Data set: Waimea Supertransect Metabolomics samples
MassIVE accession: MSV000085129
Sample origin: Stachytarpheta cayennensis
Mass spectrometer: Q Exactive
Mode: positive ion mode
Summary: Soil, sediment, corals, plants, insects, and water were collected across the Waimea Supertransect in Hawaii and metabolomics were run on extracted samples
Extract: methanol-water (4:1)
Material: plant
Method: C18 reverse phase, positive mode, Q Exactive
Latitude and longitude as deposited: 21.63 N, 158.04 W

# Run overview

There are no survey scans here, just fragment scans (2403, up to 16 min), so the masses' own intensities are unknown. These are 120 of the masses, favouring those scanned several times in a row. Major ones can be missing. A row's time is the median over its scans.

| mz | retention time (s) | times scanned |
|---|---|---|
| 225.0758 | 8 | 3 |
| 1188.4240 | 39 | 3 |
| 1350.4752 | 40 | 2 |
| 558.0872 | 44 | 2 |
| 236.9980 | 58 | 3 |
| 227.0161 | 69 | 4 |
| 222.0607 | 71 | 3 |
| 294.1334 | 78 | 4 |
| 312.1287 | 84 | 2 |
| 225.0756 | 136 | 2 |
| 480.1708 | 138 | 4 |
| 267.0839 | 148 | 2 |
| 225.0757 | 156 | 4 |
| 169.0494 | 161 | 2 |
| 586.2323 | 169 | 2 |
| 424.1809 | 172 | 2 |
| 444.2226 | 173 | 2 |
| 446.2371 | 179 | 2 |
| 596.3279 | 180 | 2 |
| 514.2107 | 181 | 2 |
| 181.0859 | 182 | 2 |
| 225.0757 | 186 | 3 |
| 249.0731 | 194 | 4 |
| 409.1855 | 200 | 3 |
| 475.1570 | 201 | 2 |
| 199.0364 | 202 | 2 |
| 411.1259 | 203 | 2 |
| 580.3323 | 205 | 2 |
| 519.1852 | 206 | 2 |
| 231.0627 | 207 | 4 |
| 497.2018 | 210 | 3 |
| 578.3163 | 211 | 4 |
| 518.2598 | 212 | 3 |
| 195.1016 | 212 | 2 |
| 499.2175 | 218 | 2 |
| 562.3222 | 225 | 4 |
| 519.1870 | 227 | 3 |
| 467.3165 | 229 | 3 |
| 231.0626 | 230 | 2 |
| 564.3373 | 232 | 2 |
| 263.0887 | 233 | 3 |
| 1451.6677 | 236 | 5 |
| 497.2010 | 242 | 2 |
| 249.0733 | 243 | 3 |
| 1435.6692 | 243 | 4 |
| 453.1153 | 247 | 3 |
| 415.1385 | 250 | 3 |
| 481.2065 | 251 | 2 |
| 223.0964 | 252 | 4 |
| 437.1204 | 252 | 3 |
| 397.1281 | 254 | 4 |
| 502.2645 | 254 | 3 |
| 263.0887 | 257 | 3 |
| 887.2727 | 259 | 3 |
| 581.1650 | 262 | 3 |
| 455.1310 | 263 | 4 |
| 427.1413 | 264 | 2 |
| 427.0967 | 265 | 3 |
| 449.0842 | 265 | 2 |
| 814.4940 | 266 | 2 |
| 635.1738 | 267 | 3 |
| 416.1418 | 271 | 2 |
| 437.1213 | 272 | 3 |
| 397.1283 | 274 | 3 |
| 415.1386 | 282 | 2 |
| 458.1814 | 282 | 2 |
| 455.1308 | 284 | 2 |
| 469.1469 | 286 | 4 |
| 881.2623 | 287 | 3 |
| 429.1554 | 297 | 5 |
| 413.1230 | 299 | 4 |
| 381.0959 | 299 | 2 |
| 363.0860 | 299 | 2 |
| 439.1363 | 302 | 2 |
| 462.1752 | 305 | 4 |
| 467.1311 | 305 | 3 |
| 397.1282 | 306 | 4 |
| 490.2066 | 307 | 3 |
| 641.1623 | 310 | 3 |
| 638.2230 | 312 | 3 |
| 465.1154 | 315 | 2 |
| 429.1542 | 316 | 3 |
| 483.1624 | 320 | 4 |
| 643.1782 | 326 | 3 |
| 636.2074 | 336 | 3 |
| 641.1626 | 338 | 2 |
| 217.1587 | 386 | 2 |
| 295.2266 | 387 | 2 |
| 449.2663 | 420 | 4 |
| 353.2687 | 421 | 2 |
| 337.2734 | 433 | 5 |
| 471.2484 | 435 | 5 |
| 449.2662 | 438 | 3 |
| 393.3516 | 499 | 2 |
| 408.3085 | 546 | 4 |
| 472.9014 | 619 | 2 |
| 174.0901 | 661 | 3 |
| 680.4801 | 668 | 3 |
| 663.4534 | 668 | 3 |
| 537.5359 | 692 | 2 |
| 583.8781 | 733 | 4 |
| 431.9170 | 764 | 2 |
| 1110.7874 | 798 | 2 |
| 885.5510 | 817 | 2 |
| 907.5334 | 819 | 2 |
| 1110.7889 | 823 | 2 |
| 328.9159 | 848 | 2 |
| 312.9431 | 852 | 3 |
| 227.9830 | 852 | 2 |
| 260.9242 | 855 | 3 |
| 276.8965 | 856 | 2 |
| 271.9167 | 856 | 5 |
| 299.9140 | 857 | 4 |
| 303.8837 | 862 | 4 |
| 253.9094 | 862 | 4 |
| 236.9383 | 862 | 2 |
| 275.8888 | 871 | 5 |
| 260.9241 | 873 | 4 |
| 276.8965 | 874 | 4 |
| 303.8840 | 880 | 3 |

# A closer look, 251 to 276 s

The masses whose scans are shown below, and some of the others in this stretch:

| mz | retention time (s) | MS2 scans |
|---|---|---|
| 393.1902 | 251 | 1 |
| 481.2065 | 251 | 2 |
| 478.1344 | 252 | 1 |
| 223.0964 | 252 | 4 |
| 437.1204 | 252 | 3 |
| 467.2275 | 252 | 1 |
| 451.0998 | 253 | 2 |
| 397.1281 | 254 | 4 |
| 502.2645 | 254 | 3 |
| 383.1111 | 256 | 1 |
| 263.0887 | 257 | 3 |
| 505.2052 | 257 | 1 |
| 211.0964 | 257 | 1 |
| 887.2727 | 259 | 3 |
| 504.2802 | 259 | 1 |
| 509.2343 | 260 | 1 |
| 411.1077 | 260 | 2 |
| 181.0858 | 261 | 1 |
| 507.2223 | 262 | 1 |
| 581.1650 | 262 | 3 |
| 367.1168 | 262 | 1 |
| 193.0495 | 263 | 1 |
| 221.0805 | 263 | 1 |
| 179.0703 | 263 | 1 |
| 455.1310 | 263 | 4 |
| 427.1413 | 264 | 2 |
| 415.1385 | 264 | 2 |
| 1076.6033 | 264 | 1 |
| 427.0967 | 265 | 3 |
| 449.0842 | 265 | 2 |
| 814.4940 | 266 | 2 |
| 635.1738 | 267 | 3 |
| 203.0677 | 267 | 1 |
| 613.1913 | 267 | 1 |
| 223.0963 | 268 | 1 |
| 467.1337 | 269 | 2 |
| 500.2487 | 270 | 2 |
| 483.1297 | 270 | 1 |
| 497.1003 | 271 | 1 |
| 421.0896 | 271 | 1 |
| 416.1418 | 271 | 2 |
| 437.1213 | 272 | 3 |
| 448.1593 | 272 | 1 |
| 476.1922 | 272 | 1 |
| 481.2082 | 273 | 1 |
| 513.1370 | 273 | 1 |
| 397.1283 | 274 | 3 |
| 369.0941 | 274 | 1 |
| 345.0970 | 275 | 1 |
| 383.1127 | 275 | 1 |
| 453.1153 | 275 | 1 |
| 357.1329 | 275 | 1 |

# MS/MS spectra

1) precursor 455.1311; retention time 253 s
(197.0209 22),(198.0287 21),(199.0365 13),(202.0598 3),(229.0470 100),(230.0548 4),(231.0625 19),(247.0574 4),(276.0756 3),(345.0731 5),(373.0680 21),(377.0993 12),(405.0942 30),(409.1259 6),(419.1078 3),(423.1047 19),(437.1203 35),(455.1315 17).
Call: Tentative composition C22H24NaO9+.
Fragment ions: 197.0209 = C10H6NaO3+ | 198.0287 = C10H7NaO3+• | 199.0365 = C10H8NaO3+ | 229.0470 = C11H10NaO4+ | 231.0625 = C11H12NaO4+ | 247.0574 = C11H12NaO5+ | 377.0993 = C20H18NaO6+ (loss of C2H6O3) | 409.1259 = C21H22NaO7+ (loss of CH2O2) | 423.1047 = C21H20NaO8+ (loss of CH4O) | 437.1203 = C22H22NaO8+ (loss of H2O) | 455.1315 = C22H24NaO9+ precursor

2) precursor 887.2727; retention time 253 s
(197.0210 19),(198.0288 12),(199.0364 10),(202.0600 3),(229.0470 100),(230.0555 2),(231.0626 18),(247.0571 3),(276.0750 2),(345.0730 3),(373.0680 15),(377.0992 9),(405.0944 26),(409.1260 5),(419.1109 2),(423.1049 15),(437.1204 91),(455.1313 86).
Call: Tentative composition C44H48NaO18+.
Fragment ions: 197.0210 = C10H6NaO3+ | 198.0288 = C10H7NaO3+• | 199.0364 = C10H8NaO3+ | 229.0470 = C11H10NaO4+ | 231.0626 = C11H12NaO4+ | 373.0680 = C20H14NaO6+ | 377.0992 = C20H18NaO6+ | 405.0944 = C21H18NaO7+ | 409.1260 = C21H22NaO7+ | 423.1049 = C21H20NaO8+ | 437.1204 = C22H22NaO8+ | 455.1313 = C22H24NaO9+

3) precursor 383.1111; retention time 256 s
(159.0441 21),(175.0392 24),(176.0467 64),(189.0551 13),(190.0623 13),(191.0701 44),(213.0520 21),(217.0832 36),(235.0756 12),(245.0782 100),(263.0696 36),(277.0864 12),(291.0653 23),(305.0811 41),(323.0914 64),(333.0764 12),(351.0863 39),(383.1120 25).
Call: Tentative composition C21H19O7+. A better scan would help confirm this.
Fragment ions: 159.0441 = C10H7O2+ | 175.0392 = C10H7O3+ | 176.0467 = C10H8O3+• | 189.0551 = C11H9O3+ (loss of C10H10O4) | 190.0623 = C11H10O3+• | 191.0701 = C11H11O3+ (loss of C10H8O4) | 235.0756 = C16H11O2+ (loss of C5H8O5) | 277.0864 = C18H13O3+ (loss of C3H6O4) | 291.0653 = C18H11O4+ (loss of C3H8O3) | 305.0811 = C19H13O4+ (loss of C2H6O3) | 323.0914 = C19H15O5+ (loss of C2H4O2) | 333.0764 = C20H13O5+ | 351.0863 = C20H15O6+ (loss of CH4O) | 383.1120 = C21H19O7+ precursor

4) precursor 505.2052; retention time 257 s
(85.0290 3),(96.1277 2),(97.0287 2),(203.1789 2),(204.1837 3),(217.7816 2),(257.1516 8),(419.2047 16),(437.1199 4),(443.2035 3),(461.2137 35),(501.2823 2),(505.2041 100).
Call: Likely formula C24H34O10 ([M+Na]+, ion C24H34NaO10+).

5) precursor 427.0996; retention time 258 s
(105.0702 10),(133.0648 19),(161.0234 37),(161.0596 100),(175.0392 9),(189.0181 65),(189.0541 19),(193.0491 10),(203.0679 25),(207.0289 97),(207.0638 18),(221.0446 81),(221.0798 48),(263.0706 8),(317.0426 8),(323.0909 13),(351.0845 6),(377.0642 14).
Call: Fragments with one fitting formula: 105.0702 C8H9+.

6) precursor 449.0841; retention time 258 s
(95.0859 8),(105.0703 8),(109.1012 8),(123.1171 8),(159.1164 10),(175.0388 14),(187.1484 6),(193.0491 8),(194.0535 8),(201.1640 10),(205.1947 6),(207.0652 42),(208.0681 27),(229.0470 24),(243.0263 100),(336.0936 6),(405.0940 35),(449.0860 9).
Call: Tentative composition C22H18NaO9+. This ion alone may not settle the call.
Fragment ions: 95.0859 = C7H11+ | 105.0703 = C8H9+ | 175.0388 = C10H7O3+ | 193.0491 = C10H9O4+ | 207.0652 = C11H11O4+ | 229.0470 = C11H10NaO4+ | 243.0263 = C11H8NaO5+ | 405.0940 = C21H18NaO7+ (loss of CO2) | 449.0860 = C22H18NaO9+ precursor

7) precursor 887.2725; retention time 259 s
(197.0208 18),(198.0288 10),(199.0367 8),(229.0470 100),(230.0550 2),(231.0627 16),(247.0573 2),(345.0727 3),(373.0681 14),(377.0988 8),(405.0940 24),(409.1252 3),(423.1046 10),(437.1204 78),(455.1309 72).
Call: Tentative composition C44H48NaO18+.
Fragment ions: 197.0208 = C10H6NaO3+ | 198.0288 = C10H7NaO3+• | 199.0367 = C10H8NaO3+ | 229.0470 = C11H10NaO4+ | 231.0627 = C11H12NaO4+ | 373.0681 = C20H14NaO6+ | 405.0940 = C21H18NaO7+ | 423.1046 = C21H20NaO8+ | 437.1204 = C22H22NaO8+ | 455.1309 = C22H24NaO9+

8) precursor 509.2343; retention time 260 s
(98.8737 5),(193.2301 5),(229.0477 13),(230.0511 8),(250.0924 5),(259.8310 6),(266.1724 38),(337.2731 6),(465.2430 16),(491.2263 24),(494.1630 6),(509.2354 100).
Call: Likely formula C24H38O10 ([M+Na]+, ion C24H38NaO10+). A better scan would help confirm this.
Fragment ions: 229.0477 = C11H10NaO4+ | 491.2263 = C24H36NaO9+ (loss of H2O) | 509.2354 = C24H38NaO10+ precursor

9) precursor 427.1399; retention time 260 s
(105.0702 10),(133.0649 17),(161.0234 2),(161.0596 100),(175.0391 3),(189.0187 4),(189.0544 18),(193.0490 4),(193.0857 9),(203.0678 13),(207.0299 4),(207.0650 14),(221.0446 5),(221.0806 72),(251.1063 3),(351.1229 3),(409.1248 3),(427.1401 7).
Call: Tentative composition C23H23O8+. A better scan would help confirm this.
Fragment ions: 105.0702 = C8H9+ | 133.0649 = C9H9O+ | 161.0596 = C10H9O2+ | 189.0544 = C11H9O3+ | 193.0857 = C11H13O3+ | 207.0299 = C10H7O5+ | 207.0650 = C11H11O4+ | 221.0446 = C11H9O5+ | 221.0806 = C12H13O4+ | 427.1401 = C23H23O8+ precursor

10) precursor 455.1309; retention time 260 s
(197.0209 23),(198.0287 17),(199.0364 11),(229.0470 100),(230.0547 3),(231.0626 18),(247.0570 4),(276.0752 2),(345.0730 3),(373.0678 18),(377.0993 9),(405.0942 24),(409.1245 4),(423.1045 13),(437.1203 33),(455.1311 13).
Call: Tentative composition C22H24NaO9+.
Fragment ions: 197.0209 = C10H6NaO3+ | 198.0287 = C10H7NaO3+• | 199.0364 = C10H8NaO3+ | 229.0470 = C11H10NaO4+ | 231.0626 = C11H12NaO4+ | 377.0993 = C20H18NaO6+ (loss of C2H6O3) | 423.1045 = C21H20NaO8+ (loss of CH4O) | 437.1203 = C22H22NaO8+ (loss of H2O) | 455.1311 = C22H24NaO9+ precursor

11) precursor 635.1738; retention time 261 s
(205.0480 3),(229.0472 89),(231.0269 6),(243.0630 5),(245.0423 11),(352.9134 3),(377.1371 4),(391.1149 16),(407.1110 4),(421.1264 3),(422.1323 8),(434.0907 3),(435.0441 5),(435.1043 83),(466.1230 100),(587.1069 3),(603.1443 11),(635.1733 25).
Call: Tentative composition C31H32NaO13+. This ion alone may not settle the call.
Fragment ions: 229.0472 = C11H10NaO4+ | 231.0269 = C10H8NaO5+ | 243.0630 = C12H12NaO4+ | 245.0423 = C11H10NaO5+ | 391.1149 = C21H20NaO6+ | 407.1110 = C21H20NaO7+ | 466.1230 = C23H23NaO9+• | 635.1733 = C31H32NaO13+ precursor

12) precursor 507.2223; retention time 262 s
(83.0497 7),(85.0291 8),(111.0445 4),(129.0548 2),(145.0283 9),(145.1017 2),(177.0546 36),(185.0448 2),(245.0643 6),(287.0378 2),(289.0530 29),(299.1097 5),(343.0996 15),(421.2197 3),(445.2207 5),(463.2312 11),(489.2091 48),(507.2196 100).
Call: Fragments with one fitting formula: 129.0548 C6H9O3+, 111.0445 C6H7O2+, 83.0497 C5H7O+.

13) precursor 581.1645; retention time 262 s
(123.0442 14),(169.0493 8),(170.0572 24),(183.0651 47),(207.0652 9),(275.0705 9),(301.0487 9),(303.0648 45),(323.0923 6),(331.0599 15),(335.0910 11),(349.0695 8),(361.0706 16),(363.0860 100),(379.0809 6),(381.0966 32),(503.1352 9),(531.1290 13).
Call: Tentative composition C30H29O12+.
Fragment ions: 123.0442 = C7H7O2+ | 169.0493 = C8H9O4+ | 170.0572 = C8H10O4+• | 183.0651 = C9H11O4+ | 207.0652 = C11H11O4+ | 275.0705 = C18H11O3+ | 303.0648 = C19H11O4+ | 323.0923 = C19H15O5+ | 331.0599 = C20H11O5+ | 335.0910 = C20H15O5+ | 361.0706 = C21H13O6+ | 363.0860 = C21H15O6+ | 379.0809 = C21H15O7+ | 381.0966 = C21H17O7+ | 503.1352 = C28H23O9+ (loss of C2H6O3) | 531.1290 = C29H23O10+

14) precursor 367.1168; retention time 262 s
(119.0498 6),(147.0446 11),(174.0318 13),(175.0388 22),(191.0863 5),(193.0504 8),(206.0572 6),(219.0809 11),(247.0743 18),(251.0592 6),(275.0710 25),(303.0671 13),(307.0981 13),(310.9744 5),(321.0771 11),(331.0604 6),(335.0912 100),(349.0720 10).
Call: Likely formula C21H18O6 ([M+H]+, ion C21H19O6+).
Possible structures for C21H18O6 [M+H]+ (probability): COC(=O)C(=C1OCOC1=C(C(=O)OC)c1ccccc1)c1ccccc1 0.07 | COC(=O)C(=Cc1ccccc1)Oc1ccc2oc(C)c(C(=O)OC)c2c1 (in silico) 0.04 | not listed 0.89
Fragment ions: 119.0498 = C8H7O+ | 147.0446 = C9H7O2+ | 174.0318 = C10H6O3+• | 175.0388 = C10H7O3+ (loss of C11H12O3) | 191.0863 = C15H11+ (loss of C6H8O6) | 193.0504 = C10H9O4+ (loss of C11H10O2) | 219.0809 = C16H11O+ (loss of C5H8O5) | 275.0710 = C18H11O3+ (loss of C3H8O3) | 321.0771 = C19H13O5+ (loss of C2H6O) | 335.0912 = C20H15O5+ (loss of CH4O)

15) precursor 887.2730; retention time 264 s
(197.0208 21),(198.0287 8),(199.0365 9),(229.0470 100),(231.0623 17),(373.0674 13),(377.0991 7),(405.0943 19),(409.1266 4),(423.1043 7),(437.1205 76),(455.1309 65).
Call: Tentative composition C44H48NaO18+.
Fragment ions: 197.0208 = C10H6NaO3+ | 199.0365 = C10H8NaO3+ | 229.0470 = C11H10NaO4+ | 231.0623 = C11H12NaO4+ | 377.0991 = C20H18NaO6+ | 405.0943 = C21H18NaO7+ | 437.1205 = C22H22NaO8+ | 455.1309 = C22H24NaO9+

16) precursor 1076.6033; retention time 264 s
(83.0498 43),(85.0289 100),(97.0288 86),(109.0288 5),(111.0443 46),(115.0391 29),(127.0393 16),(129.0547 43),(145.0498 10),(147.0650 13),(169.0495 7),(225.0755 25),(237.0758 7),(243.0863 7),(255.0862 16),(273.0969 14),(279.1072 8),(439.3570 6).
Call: [M+NH4]+ of C53H86O21; a weak lead is CC1OC(OC2C(OC3C(OC4CCC5(C)C(CCC6(C)C5CC=C5C7CC(C)(C)CCC7(C(=O)OC7OC(CO)C(O)C(O)C7O)CCC56C)C4(C)C)OCC(O)C3O)OC(CO)C(O)C2O)C(O)C(O)C1O or something close to it. Class: Prenol lipids.
Fragment ions: 83.0498 = C5H7O+ | 85.0289 = C4H5O2+ | 97.0288 = C5H5O2+ | 109.0288 = C6H5O2+ | 111.0443 = C6H7O2+ | 115.0391 = C5H7O3+ | 127.0393 = C6H7O3+ | 129.0547 = C6H9O3+ | 145.0498 = C6H9O4+ | 147.0650 = C6H11O4+ | 169.0495 = C8H9O4+ | 225.0755 = C11H13O5+ | 237.0758 = C12H13O5+ | 243.0863 = C11H15O6+ | 255.0862 = C12H15O6+ | 273.0969 = C12H17O7+ | 279.1072 = C11H19O8+ | 439.3570 = C30H47O2+

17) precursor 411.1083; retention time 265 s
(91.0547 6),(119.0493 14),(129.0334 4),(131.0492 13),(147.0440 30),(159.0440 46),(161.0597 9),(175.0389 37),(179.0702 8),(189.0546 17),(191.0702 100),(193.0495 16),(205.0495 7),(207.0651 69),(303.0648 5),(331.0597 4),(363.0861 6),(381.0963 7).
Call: Probably not a sample metabolite as such: calcium adduct ion, CaC16H23N2O8+.

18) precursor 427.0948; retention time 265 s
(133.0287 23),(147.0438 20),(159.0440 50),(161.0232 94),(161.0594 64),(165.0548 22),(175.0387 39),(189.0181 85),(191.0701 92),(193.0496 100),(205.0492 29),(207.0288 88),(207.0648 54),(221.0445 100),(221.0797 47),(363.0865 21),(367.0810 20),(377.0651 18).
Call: Probably not a sample metabolite as such: calcium adduct ion, CaC14H27O10S+.

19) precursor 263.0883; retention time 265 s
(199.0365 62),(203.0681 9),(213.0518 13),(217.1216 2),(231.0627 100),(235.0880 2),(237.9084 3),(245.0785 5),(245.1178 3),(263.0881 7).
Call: Ranked ion formulas (unconfirmed): C10H19N2O2S2+, score 0.15. Losses from the precursor: CH4O to 231.0627.

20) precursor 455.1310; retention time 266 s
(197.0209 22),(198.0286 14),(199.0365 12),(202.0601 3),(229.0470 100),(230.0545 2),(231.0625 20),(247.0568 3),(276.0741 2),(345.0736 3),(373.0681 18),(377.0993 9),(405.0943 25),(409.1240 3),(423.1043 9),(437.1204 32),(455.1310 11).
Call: Tentative composition C22H24NaO9+.
Fragment ions: 197.0209 = C10H6NaO3+ | 198.0286 = C10H7NaO3+• | 199.0365 = C10H8NaO3+ | 229.0470 = C11H10NaO4+ | 231.0625 = C11H12NaO4+ | 377.0993 = C20H18NaO6+ (loss of C2H6O3) | 437.1204 = C22H22NaO8+ (loss of H2O) | 455.1310 = C22H24NaO9+ precursor

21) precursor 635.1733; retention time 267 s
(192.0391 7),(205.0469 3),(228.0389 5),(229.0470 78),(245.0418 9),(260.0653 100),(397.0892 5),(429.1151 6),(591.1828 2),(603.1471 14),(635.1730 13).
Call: Tentative composition C31H32NaO13+.
Fragment ions: 229.0470 = C11H10NaO4+ | 245.0418 = C11H10NaO5+ | 260.0653 = C12H13NaO5+• | 397.0892 = C19H18NaO8+ | 429.1151 = C20H22NaO9+ | 603.1471 = C30H28NaO12+ (loss of CH4O) | 635.1730 = C31H32NaO13+ precursor

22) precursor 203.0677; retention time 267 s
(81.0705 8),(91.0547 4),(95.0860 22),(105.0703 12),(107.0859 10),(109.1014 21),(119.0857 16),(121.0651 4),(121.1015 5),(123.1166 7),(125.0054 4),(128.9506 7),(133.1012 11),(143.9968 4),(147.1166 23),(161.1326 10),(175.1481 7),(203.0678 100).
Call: Composition C10H12NaO3+; not identified further.

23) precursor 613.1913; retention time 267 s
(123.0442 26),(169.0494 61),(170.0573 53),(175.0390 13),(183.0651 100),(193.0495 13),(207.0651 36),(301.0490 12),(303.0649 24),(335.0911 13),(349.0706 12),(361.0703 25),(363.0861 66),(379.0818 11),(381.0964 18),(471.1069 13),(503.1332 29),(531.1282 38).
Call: Likely formula C31H32O13 ([M+H]+, ion C31H33O13+).
Fragment ions: 123.0442 = C7H7O2+ | 169.0494 = C8H9O4+ | 170.0573 = C8H10O4+• | 175.0390 = C10H7O3+ | 183.0651 = C9H11O4+ | 193.0495 = C10H9O4+ | 207.0651 = C11H11O4+ | 303.0649 = C19H11O4+ | 335.0911 = C20H15O5+ | 349.0706 = C20H13O6+ | 361.0703 = C21H13O6+ | 363.0861 = C21H15O6+ | 379.0818 = C21H15O7+ | 381.0964 = C21H17O7+ | 503.1332 = C28H23O9+ | 531.1282 = C29H23O10+

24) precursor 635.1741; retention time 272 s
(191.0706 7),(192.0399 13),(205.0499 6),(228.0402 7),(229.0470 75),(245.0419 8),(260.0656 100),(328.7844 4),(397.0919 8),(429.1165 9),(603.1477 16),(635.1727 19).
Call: Comes out with scan 23, and the two masses fit one molecule, C31H32O13, as [M+H]+ there and [M+Na]+ here. The ion is then C31H32NaO13+.
Fragment ions: 191.0706 = C11H11O3+ | 192.0399 = C8H9NaO4+• | 205.0499 = C11H9O4+ | 229.0470 = C11H10NaO4+ | 245.0419 = C11H10NaO5+ | 260.0656 = C12H13NaO5+• | 397.0919 = C21H17O8+ | 429.1165 = C20H22NaO9+ | 603.1477 = C30H28NaO12+ (loss of CH4O) | 635.1727 = C31H32NaO13+ precursor

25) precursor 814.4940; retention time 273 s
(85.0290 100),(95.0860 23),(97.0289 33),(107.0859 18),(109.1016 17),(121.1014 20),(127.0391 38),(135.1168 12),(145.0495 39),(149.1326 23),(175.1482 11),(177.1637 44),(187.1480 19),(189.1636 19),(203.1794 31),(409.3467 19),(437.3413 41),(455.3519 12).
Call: Likely formula C42H68O14 ([M+NH4]+, ion C42H72NO14+). Class: Prenol lipids.
Possible structures for C42H68O14 [M+NH4]+ (probability): CC1(C)CCC2(C(=O)OC3OC(CO)C(OC4OC(CO)C(O)C(O)C4O)C(O)C3O)C(O)CC3(C)C(=CCC4C5(C)CCC(O)C(C)(C)C5CCC43C)C2C1 0.06 | CC1(C)CCC2(C(=O)O)CCC3(C)C(=CCC4C5(C)CCC(OC6OC(CO)C(O)C(O)C6OC6OC(CO)C(O)C(O)C6O)C(C)(CO)C5CCC43C)C2C1 0.05 | not listed 0.89
Fragment ions: 85.0290 = C4H5O2+ | 95.0860 = C7H11+ | 97.0289 = C5H5O2+ | 107.0859 = C8H11+ | 109.1016 = C8H13+ | 121.1014 = C9H13+ | 127.0391 = C6H7O3+ | 135.1168 = C10H15+ | 145.0495 = C6H9O4+ | 149.1326 = C11H17+ | 175.1482 = C13H19+ | 177.1637 = C13H21+ | 187.1480 = C14H19+ | 189.1636 = C14H21+ | 203.1794 = C15H23+ | 409.3467 = C29H45O+ | 437.3413 = C30H45O2+ | 455.3519 = C30H47O3+

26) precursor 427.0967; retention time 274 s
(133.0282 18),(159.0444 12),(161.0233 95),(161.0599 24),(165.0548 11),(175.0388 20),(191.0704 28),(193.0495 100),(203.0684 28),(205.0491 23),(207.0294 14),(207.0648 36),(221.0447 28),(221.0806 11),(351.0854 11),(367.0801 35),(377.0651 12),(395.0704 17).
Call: Probably not a sample metabolite as such: calcium adduct ion, CaC14H27O10S+.

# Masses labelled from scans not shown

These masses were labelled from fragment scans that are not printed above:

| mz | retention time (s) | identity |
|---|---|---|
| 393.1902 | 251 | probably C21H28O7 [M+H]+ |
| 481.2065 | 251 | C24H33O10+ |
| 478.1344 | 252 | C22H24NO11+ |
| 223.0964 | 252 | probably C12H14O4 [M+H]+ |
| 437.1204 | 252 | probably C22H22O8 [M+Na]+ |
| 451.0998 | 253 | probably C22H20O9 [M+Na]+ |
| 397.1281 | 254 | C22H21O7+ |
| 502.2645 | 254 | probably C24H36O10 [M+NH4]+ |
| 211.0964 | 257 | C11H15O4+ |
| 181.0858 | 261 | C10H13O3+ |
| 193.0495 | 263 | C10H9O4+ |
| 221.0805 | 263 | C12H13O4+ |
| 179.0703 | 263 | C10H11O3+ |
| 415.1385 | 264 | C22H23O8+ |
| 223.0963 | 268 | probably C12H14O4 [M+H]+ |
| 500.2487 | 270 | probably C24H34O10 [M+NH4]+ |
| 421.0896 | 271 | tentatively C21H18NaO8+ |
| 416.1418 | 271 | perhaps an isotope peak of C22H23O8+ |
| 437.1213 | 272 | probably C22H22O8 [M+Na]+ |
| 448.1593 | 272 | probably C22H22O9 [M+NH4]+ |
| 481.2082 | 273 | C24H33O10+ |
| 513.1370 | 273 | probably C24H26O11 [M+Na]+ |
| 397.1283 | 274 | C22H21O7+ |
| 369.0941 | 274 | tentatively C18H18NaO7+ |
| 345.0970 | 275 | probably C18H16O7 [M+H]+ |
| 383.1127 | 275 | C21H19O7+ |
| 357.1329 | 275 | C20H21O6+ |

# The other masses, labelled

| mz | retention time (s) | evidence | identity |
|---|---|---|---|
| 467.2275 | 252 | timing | probably [M+H-H2O]+ of the molecule that gives 502.2645 (C24H36O10) |
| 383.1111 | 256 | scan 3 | tentatively C21H19O7+ |
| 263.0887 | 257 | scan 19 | not assigned |
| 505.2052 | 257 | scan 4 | probably C24H34O10 [M+Na]+ |
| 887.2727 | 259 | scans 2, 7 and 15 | tentatively C44H48NaO18+ |
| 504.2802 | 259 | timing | probably [M+NH4]+ of the molecule that gives 509.2343 (C24H38O10) |
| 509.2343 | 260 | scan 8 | probably C24H38O10 [M+Na]+ |
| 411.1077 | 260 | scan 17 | probably a calcium adduct ion |
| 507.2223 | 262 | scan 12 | not assigned |
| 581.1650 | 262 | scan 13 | tentatively C30H29O12+ |
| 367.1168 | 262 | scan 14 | probably C21H18O6 [M+H]+ |
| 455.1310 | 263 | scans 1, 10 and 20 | tentatively C22H24NaO9+ |
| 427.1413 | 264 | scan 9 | tentatively C23H23O8+ |
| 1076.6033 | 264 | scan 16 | tentatively CC1OC(OC2C(OC3C(OC4CCC5(C)C(CCC6(C)C5CC=C5C7CC(C)(C)CCC7(C(=O)OC7OC(CO)C(O)C(O)C7O)CCC56C)C4(C)C)OCC(O)C3O)OC(CO)C(O)C2O)C(O)C(O)C1O or an isomer, C53H86O21 [M+NH4]+ |
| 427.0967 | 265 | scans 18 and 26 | probably a calcium adduct ion |
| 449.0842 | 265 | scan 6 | tentatively C22H18NaO9+ |
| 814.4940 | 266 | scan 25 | probably C42H68O14 [M+NH4]+ |
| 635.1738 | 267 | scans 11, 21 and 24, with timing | probably [M+Na]+ of the molecule that gives 613.1913 (C31H32O13) |
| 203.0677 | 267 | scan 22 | probably C10H12NaO3+ |
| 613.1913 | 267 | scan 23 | probably C31H32O13 [M+H]+ |
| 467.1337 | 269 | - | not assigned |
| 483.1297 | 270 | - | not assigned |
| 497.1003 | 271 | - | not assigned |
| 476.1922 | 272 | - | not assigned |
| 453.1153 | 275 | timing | probably [M+Na]+ of the molecule that gives 448.1593 (C22H22O9) |

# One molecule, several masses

- At 254 s, 2 masses probably come from one molecule, C24H36O10: 502.2645 [M+NH4]+ and 467.2275 [M+H-H2O]+.
- At 260 s, 2 masses probably come from one molecule, C24H38O10: 509.2343 [M+Na]+ and 504.2802 [M+NH4]+.
- At 267 s, 2 masses probably come from one molecule, C31H32O13: 613.1913 [M+H]+ and 635.1738 [M+Na]+.
- At 272 s, 2 masses probably come from one molecule, C22H22O9: 448.1593 [M+NH4]+ and 453.1153 [M+Na]+.